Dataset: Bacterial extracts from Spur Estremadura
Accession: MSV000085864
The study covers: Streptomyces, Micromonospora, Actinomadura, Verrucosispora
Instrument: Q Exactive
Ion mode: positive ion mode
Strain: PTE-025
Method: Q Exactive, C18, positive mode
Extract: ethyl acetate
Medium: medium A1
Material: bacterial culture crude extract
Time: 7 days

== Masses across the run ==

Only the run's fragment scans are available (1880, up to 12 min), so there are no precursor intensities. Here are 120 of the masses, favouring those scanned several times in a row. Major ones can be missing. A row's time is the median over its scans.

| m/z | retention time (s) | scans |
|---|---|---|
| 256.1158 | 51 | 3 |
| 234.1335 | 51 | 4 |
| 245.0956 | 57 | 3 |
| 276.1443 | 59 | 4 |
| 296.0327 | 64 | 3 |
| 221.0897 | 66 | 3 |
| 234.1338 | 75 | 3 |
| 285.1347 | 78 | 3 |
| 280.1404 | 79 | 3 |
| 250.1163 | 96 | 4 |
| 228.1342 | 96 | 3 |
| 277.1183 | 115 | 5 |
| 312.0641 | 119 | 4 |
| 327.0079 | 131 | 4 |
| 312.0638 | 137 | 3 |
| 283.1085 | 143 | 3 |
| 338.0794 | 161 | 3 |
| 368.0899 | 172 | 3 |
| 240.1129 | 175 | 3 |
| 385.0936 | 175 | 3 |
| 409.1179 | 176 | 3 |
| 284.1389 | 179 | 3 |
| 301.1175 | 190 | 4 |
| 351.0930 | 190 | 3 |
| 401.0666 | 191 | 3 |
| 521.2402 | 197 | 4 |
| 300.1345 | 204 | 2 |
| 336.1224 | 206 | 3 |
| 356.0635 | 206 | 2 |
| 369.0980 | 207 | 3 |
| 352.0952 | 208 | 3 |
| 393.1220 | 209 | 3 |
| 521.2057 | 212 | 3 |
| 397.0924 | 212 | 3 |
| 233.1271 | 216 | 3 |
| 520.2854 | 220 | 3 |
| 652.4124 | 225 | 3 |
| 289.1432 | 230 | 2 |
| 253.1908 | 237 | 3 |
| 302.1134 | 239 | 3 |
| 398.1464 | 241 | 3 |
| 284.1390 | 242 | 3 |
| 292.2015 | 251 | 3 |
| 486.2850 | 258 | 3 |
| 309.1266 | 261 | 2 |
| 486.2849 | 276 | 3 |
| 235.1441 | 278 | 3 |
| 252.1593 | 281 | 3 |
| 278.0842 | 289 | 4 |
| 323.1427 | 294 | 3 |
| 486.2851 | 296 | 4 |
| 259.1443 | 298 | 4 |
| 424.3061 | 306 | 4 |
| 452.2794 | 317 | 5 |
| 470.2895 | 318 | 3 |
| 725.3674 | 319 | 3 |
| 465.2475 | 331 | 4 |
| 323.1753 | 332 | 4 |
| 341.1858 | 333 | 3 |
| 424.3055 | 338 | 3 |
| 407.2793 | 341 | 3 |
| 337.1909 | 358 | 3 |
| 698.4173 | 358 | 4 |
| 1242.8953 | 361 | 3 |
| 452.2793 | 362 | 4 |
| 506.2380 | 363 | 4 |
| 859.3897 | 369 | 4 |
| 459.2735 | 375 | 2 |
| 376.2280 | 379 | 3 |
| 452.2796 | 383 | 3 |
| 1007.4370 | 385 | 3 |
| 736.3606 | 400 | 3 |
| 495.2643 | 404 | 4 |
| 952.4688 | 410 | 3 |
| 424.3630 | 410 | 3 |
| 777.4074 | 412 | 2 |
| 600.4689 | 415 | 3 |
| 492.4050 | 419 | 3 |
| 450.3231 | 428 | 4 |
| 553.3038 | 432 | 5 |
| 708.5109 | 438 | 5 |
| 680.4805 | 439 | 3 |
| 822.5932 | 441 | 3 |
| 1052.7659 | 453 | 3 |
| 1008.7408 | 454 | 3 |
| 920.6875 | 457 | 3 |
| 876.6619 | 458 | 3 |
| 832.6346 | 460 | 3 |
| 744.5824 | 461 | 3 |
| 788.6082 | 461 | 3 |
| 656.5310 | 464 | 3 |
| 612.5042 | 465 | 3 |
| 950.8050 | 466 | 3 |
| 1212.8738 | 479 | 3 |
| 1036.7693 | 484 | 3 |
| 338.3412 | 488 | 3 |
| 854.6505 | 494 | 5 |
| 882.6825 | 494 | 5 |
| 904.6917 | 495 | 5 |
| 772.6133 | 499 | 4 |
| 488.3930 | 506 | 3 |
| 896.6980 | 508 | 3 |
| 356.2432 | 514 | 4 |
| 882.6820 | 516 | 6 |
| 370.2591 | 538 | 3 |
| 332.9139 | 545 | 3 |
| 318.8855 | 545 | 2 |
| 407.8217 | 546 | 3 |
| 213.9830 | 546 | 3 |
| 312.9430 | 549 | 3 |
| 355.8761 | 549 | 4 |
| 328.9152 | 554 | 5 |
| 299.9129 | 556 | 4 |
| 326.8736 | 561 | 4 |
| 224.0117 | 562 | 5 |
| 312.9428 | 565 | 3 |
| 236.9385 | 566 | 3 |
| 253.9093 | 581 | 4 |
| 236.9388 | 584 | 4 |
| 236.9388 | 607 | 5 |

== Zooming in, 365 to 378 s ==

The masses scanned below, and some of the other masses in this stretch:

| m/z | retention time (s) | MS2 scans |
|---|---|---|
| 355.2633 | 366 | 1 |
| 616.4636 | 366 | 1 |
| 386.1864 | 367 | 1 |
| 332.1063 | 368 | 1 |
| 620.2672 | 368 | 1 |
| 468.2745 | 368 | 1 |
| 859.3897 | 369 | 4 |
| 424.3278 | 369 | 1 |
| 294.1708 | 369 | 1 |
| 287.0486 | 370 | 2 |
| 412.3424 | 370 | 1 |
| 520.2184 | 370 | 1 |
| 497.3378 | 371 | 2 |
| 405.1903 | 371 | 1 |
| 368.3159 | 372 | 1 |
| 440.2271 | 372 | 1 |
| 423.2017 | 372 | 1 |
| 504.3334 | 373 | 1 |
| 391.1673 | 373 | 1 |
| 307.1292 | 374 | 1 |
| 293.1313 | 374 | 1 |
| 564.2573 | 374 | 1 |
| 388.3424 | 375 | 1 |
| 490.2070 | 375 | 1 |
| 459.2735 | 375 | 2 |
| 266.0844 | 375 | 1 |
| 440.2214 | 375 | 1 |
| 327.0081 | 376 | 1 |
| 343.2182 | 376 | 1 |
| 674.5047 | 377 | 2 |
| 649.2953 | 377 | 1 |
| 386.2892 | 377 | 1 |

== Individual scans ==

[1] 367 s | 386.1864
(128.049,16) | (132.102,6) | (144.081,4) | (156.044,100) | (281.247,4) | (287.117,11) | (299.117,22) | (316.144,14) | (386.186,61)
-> Likely formula C24H23N3O2 ([M+H]+, ion C24H24N3O2+). (p = 0.71).
Structure candidates for C24H23N3O2 [M+H]+, most likely first:
CC(=O)N1CC2CN(C(=O)c3cccc4cccnc34)CC2C1c1ccccc1 (0.12)
Cc1cccc(N2CC3(CCN(C(=O)c4cccc5cccnc45)C3)CC2=O)c1 (0.03)
something else (0.85)
Annotated peaks:
128.049: C9H6N+
132.102: C6H14NO2+
144.081: C10H10N+
156.044: C10H6NO+
287.117: C19H15N2O+
299.117: C20H15N2O+
316.144: C20H18N3O+
386.186: C24H24N3O2+ precursor

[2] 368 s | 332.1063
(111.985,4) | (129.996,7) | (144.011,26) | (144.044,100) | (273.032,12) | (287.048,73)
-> Likely formula C16H17N3O3S ([M+H]+, ion C16H18N3O3S+). (p = 0.96).
Annotated peaks:
111.985: C4H2NOS+
129.996: C4H4NO2S+
144.011: C5H6NO2S+
144.044: C9H6NO+
273.032: C13H9N2O3S+
287.048: C14H11N2O3S+

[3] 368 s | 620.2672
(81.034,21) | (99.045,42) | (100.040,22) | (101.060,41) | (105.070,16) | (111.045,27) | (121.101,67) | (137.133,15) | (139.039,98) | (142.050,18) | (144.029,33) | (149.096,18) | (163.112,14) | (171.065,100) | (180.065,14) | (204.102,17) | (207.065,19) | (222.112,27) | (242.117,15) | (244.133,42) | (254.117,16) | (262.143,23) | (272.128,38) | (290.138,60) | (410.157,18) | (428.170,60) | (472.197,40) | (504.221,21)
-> Formula candidates: C24H47NO15P+, score 0.53; C31H42NO12+, score 0.25; C29H43NNaO12+, score 0.13. Top candidate: [M+H]+ of C24H46NO15P. If C24H47NO15P+: assigned product ions: 504.221 C19H39NO12P+, 472.197 C18H35NO11P+, 428.170 C16H31NO10P+, 410.157 C16H29NO9P+, 272.128 C16H18NO3+, 262.143 C15H20NO3+, 254.117 C16H16NO2+, 244.133 C15H18NO2+, 242.117 C15H16NO2+, 222.112 C12H16NO3+, 207.065 C11H11O4+, 204.102 C12H14NO2+, 180.065 C9H10NO3+, 171.065 C8H11O4+, 163.112 C11H15O+, 149.096 C10H13O+, 144.029 C5H6NO4+, 142.050 C6H8NO3+, 139.039 C7H7O3+, 137.133 C10H17+, 121.101 C9H13+, 111.045 C6H7O2+, 105.070 C8H9+, 101.060 C5H9O2+, 100.040 C4H6NO2+, 99.045 C5H7O2+, 81.034 C5H5O+.

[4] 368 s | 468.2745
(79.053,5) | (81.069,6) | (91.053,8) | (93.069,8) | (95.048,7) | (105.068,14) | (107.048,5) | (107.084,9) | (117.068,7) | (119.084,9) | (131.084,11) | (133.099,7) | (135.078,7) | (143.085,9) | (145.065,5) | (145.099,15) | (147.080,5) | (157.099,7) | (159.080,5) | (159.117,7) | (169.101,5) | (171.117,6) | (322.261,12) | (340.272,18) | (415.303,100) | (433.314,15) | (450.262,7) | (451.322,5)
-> Ion formula probably C28H38NO5+. This scan alone may not settle the call. Much of the strong signal is not assigned to this ion.

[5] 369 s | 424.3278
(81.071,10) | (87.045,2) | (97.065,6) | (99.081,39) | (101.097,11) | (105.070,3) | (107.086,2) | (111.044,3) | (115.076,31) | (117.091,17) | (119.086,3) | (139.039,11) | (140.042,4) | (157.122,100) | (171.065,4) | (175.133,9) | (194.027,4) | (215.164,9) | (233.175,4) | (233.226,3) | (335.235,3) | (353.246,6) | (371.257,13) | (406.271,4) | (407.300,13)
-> Likely formula C21H42O7 ([M+NH4]+, ion C21H46NO7+). (p = 0.95). Likely class: Organooxygen compounds.
Structure candidates for C21H42O7 [M+NH4]+, most likely first:
C=CCOCC(C)OCC(C)OCC(C)OCC(C)OCC(C)OCC(C)O (0.41)
something else (0.59)
Annotated peaks:
81.071: C6H9+
97.065: C6H9O+
99.081: C6H11O+
101.097: C6H13O+
115.076: C6H11O2+
117.091: C6H13O2+
139.039: C7H7O3+
157.122: C9H17O2+
171.065: C8H11O4+
175.133: C9H19O3+
215.164: C12H23O3+
407.300: C21H43O7+

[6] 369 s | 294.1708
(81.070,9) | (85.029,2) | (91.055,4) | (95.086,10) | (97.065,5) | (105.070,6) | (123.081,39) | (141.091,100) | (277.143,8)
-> Ion formula probably C16H24NO4+. (p = 0.56).
Annotated peaks:
81.070: C6H9+
91.055: C7H7+
95.086: C7H11+
97.065: C6H9O+
105.070: C8H9+
123.081: C8H11O+
141.091: C8H13O2+
277.143: C16H21O4+

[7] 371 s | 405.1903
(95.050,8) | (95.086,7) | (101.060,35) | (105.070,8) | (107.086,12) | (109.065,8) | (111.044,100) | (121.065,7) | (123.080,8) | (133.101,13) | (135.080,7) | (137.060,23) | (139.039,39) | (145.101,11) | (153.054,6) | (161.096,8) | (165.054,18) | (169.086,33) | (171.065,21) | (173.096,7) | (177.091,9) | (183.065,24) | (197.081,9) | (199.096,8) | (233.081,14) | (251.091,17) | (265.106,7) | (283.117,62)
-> Likely formula C22H28O7 ([M+H]+, ion C22H29O7+). (p = 0.71).
Annotated peaks:
95.050: C6H7O+
95.086: C7H11+
101.060: C5H9O2+
105.070: C8H9+
107.086: C8H11+
109.065: C7H9O+
111.044: C6H7O2+
121.065: C8H9O+
123.080: C8H11O+
133.101: C10H13+
135.080: C9H11O+
137.060: C8H9O2+
139.039: C7H7O3+
145.101: C11H13+
153.054: C8H9O3+
161.096: C11H13O+
165.054: C9H9O3+
169.086: C9H13O3+
171.065: C8H11O4+
173.096: C12H13O+
177.091: C11H13O2+
183.065: C9H11O4+
197.081: C10H13O4+
199.096: C10H15O4+
233.081: C13H13O4+
251.091: C13H15O5+
265.106: C14H17O5+
283.117: C14H19O6+

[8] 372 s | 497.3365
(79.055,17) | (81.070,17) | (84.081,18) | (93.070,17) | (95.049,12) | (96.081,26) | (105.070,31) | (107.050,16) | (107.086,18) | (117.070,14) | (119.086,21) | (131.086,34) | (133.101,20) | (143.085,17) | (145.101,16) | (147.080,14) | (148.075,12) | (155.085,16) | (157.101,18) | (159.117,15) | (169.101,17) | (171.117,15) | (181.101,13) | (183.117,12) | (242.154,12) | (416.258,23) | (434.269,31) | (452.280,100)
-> Neutral losses: C2H7N to 452.280. By mass alone: 171.117 C13H15+, 169.101 C13H13+, 159.117 C12H15+, 157.101 C12H13+, 155.085 C12H11+, 145.101 C11H13+, 143.085 C11H11+, 133.101 C10H13+, 131.086 C10H11+, 119.086 C9H11+, 117.070 C9H9+, 107.086 C8H11+, 107.050 C7H7O+, 105.070 C8H9+, 96.081 C6H10N+, 95.049 C6H7O+, 93.070 C7H9+, 84.081 C5H10N+, 81.070 C6H9+, 79.055 C6H7+. Formula candidates: C30H45N2O4+, score 0.29.

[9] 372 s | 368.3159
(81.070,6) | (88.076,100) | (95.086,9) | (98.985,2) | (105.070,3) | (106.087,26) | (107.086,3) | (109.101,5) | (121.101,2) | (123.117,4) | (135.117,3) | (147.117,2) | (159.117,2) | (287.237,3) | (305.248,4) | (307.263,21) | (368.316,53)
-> Lipid FA 18:2 amide of diethanolamine (C22H41NO3, [M+H]+); chains and positions are not fixed. (p = 0.91).
Annotated peaks:
81.070: C6H9+
88.076: C4H10NO+
95.086: C7H11+
106.087: C4H12NO2+
109.101: C8H13+
307.263: C20H35O2+
368.316: C22H42NO3+ precursor

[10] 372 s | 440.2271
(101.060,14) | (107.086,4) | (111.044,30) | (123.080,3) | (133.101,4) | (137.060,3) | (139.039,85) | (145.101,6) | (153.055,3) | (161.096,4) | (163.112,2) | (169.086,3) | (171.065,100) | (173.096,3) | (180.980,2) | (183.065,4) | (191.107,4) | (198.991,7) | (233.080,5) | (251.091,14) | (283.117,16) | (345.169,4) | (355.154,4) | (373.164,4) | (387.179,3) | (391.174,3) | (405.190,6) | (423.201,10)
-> Ion formula probably C22H34NO8+. (p = 0.81).
Annotated peaks:
101.060: C5H9O2+
111.044: C6H7O2+
139.039: C7H7O3+
145.101: C11H13+
161.096: C11H13O+
171.065: C8H11O4+
233.080: C13H13O4+
251.091: C13H15O5+
283.117: C14H19O6+
355.154: C21H23O5+
405.190: C22H29O7+
423.201: C22H31O8+

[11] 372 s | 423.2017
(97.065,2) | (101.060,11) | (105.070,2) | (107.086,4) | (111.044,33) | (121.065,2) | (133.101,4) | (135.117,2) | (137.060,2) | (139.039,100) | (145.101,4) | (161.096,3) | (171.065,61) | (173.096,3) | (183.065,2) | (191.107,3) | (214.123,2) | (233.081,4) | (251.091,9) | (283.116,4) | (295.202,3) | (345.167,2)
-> Ion formula probably C22H31O8+. (p = 0.69).
Annotated peaks:
101.060: C5H9O2+
107.086: C8H11+
111.044: C6H7O2+
139.039: C7H7O3+
171.065: C8H11O4+
251.091: C13H15O5+

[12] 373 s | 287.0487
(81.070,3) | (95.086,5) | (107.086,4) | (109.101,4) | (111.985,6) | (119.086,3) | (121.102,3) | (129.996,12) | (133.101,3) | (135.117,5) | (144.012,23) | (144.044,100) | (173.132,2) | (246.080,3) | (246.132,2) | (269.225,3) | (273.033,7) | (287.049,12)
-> [M+H]+ of C14H10N2O3S, probably methyl 2-(1H-indole-3-carbonyl)-1,3-thiazole-4-carboxylate, COC(=O)c1csc(C(=O)c2c[nH]c3ccccc23)n1. (p = 0.87).
Structure candidates for C14H10N2O3S [M+H]+, most likely first:
methyl 2-(1H-indole-3-carbonyl)-1,3-thiazole-4-carboxylate, COC(=O)c1csc(C(=O)c2c[nH]c3ccccc23)n1 (0.87)
something else (0.13)
Annotated peaks:
111.985: C4H2NOS+
129.996: C4H4NO2S+
144.012: C5H6NO2S+ (piece *c1nc(C(=O)OC)cs1)
144.044: C9H6NO+ (piece *C(=O)c1c[nH]c2ccccc12)
273.033: C13H9N2O3S+
287.049: C14H11N2O3S+ precursor

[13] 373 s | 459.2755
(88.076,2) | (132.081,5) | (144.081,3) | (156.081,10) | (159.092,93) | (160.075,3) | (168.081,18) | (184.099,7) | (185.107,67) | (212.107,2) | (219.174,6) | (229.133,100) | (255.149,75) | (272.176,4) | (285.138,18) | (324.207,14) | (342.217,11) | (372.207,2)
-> Likely formula C28H34N4O2 ([M+H]+, ion C28H35N4O2+). (p = 0.71).
Annotated peaks:
132.081: C9H10N+
156.081: C11H10N+
159.092: C10H11N2+
168.081: C12H10N+
185.107: C12H13N2+
219.174: C15H23O+
229.133: C14H17N2O+
255.149: C16H19N2O+
285.138: C20H17N2+
324.207: C20H26N3O+
342.217: C20H28N3O2+

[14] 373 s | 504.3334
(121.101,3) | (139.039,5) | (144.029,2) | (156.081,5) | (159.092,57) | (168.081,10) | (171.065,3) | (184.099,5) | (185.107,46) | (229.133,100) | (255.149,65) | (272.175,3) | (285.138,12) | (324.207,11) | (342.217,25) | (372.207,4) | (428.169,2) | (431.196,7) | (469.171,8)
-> By mass alone: 159.092 C10H11N2+, 156.081 C11H10N+.

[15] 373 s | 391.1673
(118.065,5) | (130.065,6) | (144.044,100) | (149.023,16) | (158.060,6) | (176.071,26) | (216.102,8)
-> By mass alone: 130.065 C9H8N+. Formula candidates: C20H27N2O4S+, score 0.18.

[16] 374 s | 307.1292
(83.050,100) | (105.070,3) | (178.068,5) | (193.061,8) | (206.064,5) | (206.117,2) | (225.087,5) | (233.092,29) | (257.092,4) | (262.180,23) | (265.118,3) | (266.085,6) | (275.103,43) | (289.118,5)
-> Ion formula probably C15H19N2O5+. (p = 0.59).
Annotated peaks:
83.050: C5H7O+
193.061: C9H9N2O3+
225.087: C10H13N2O4+
233.092: C12H13N2O3+
257.092: C14H13N2O3+
275.103: C14H15N2O4+
289.118: C15H17N2O4+

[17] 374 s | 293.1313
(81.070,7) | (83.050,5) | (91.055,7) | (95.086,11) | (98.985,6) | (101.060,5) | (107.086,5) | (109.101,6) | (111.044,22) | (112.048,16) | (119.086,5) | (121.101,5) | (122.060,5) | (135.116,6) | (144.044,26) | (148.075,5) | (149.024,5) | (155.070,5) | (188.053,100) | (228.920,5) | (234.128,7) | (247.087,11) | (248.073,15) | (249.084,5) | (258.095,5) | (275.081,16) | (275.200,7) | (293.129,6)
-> Neutral losses: C2H7N to 248.073. By mass alone: 135.116 C10H15+, 121.101 C9H13+, 109.101 C8H13+, 107.086 C8H11+, 95.086 C7H11+, 91.055 C7H7+, 81.070 C6H9+. Formula candidates: C15H21N2O2S+, score 0.15.

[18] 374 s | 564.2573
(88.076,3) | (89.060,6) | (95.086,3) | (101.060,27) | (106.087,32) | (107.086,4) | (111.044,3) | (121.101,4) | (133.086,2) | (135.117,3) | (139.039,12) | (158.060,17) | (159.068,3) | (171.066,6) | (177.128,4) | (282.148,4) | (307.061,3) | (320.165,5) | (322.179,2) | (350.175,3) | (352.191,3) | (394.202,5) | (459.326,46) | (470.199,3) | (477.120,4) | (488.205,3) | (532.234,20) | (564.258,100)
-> Neutral losses: CH4O to 532.234. By mass alone: 135.117 C10H15+, 121.101 C9H13+, 107.086 C8H11+, 106.087 C4H12NO2+, 101.060 C5H9O2+, 95.086 C7H11+, 89.060 C4H9O2+, 88.076 C4H10NO+.

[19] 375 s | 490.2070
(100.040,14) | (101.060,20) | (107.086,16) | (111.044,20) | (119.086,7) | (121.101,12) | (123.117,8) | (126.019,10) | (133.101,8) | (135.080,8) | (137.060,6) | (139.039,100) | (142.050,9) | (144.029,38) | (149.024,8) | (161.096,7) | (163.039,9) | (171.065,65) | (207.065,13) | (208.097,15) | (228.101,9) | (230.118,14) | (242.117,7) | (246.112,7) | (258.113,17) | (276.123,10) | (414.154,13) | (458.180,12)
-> Ion formula probably C25H32NO9+. (p = 0.57).
Annotated peaks:
101.060: C5H9O2+
107.086: C8H11+
111.044: C6H7O2+
119.086: C9H11+
121.101: C9H13+
123.117: C9H15+
133.101: C10H13+
135.080: C9H11O+
137.060: C8H9O2+
139.039: C7H7O3+
149.024: C8H5O3+
161.096: C11H13O+
163.039: C9H7O3+
171.065: C8H11O4+
207.065: C11H11O4+
208.097: C11H14NO3+
228.101: C14H14NO2+
230.118: C14H16NO2+
242.117: C15H16NO2+
246.112: C14H16NO3+
258.113: C15H16NO3+
276.123: C15H18NO4+
414.154: C22H24NO7+
458.180: C24H28NO8+

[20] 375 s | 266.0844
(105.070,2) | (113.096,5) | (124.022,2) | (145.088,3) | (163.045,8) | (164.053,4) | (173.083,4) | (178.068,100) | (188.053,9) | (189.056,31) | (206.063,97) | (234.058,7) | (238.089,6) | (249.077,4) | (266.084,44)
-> Ion formula probably C13H16NO3S+. (p = 0.61).
Annotated peaks:
113.096: C7H13O+
164.053: C9H10NS+
178.068: C10H12NS+
188.053: C11H10NS+
206.063: C11H12NOS+
234.058: C12H12NO2S+
238.089: C12H16NO2S+
266.084: C13H16NO3S+ precursor

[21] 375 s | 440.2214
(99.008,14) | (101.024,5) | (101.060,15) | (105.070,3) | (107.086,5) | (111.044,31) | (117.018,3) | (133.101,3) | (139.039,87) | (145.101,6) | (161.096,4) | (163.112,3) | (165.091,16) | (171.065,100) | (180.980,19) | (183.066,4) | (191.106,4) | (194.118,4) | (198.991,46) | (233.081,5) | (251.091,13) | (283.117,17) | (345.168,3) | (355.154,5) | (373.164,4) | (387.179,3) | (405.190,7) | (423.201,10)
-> By mass alone: 145.101 C11H13+, 111.044 C6H7O2+, 101.060 C5H9O2+, 101.024 C4H5O3+, 99.008 C4H3O3+.

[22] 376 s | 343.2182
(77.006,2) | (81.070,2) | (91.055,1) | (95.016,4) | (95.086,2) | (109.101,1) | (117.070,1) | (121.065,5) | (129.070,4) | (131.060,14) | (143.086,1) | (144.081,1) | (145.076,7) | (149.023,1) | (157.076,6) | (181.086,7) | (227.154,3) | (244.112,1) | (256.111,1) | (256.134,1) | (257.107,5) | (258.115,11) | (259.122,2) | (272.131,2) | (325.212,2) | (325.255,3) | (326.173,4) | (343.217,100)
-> By mass alone: 157.076 C10H9N2+, 145.076 C9H9N2+, 144.081 C10H10N+, 143.086 C11H11+, 131.060 C8H7N2+, 129.070 C10H9+, 117.070 C9H9+, 109.101 C8H13+, 95.086 C7H11+, 91.055 C7H7+, 81.070 C6H9+.

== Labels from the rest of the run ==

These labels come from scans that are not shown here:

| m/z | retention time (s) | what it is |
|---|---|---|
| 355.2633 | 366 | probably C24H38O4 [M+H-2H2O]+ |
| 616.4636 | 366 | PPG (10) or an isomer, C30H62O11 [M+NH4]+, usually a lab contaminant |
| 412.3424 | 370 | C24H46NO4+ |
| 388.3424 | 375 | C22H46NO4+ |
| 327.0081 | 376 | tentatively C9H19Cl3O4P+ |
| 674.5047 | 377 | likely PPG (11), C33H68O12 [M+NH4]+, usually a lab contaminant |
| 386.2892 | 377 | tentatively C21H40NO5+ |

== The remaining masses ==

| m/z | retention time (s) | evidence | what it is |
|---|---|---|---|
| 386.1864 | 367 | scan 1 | probably C24H23N3O2 [M+H]+ |
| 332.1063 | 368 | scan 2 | probably C16H17N3O3S [M+H]+ |
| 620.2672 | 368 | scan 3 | unknown |
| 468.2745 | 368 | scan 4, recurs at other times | tentatively C28H38NO5+ (the spectrum may be mixed) (perhaps background, or a peak's tail) |
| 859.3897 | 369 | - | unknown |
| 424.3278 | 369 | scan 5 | probably C21H42O7 [M+NH4]+ |
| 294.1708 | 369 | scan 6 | tentatively C16H24NO4+ |
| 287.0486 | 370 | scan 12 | likely methyl 2-(1H-indole-3-carbonyl)-1,3-thiazole-4-carboxylate, C14H10N2O3S [M+H]+ |
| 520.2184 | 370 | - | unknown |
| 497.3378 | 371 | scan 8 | unknown |
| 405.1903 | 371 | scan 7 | probably C22H28O7 [M+H]+ |
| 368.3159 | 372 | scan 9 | FA 18:2 amide of diethanolamine, C22H41NO3 [M+H]+, usually a lab contaminant |
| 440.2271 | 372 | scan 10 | tentatively C22H34NO8+ |
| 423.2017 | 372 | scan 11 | tentatively C22H31O8+ |
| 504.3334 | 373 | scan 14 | unknown |
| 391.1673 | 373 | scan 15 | unknown |
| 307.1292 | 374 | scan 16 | tentatively C15H19N2O5+ |
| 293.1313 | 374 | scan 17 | unknown |
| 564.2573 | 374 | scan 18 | unknown |
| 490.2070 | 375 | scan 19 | tentatively C25H32NO9+ |
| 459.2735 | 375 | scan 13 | probably C28H34N4O2 [M+H]+ |
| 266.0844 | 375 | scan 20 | tentatively C13H16NO3S+ |
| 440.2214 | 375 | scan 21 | unknown |
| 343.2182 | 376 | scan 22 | unknown |
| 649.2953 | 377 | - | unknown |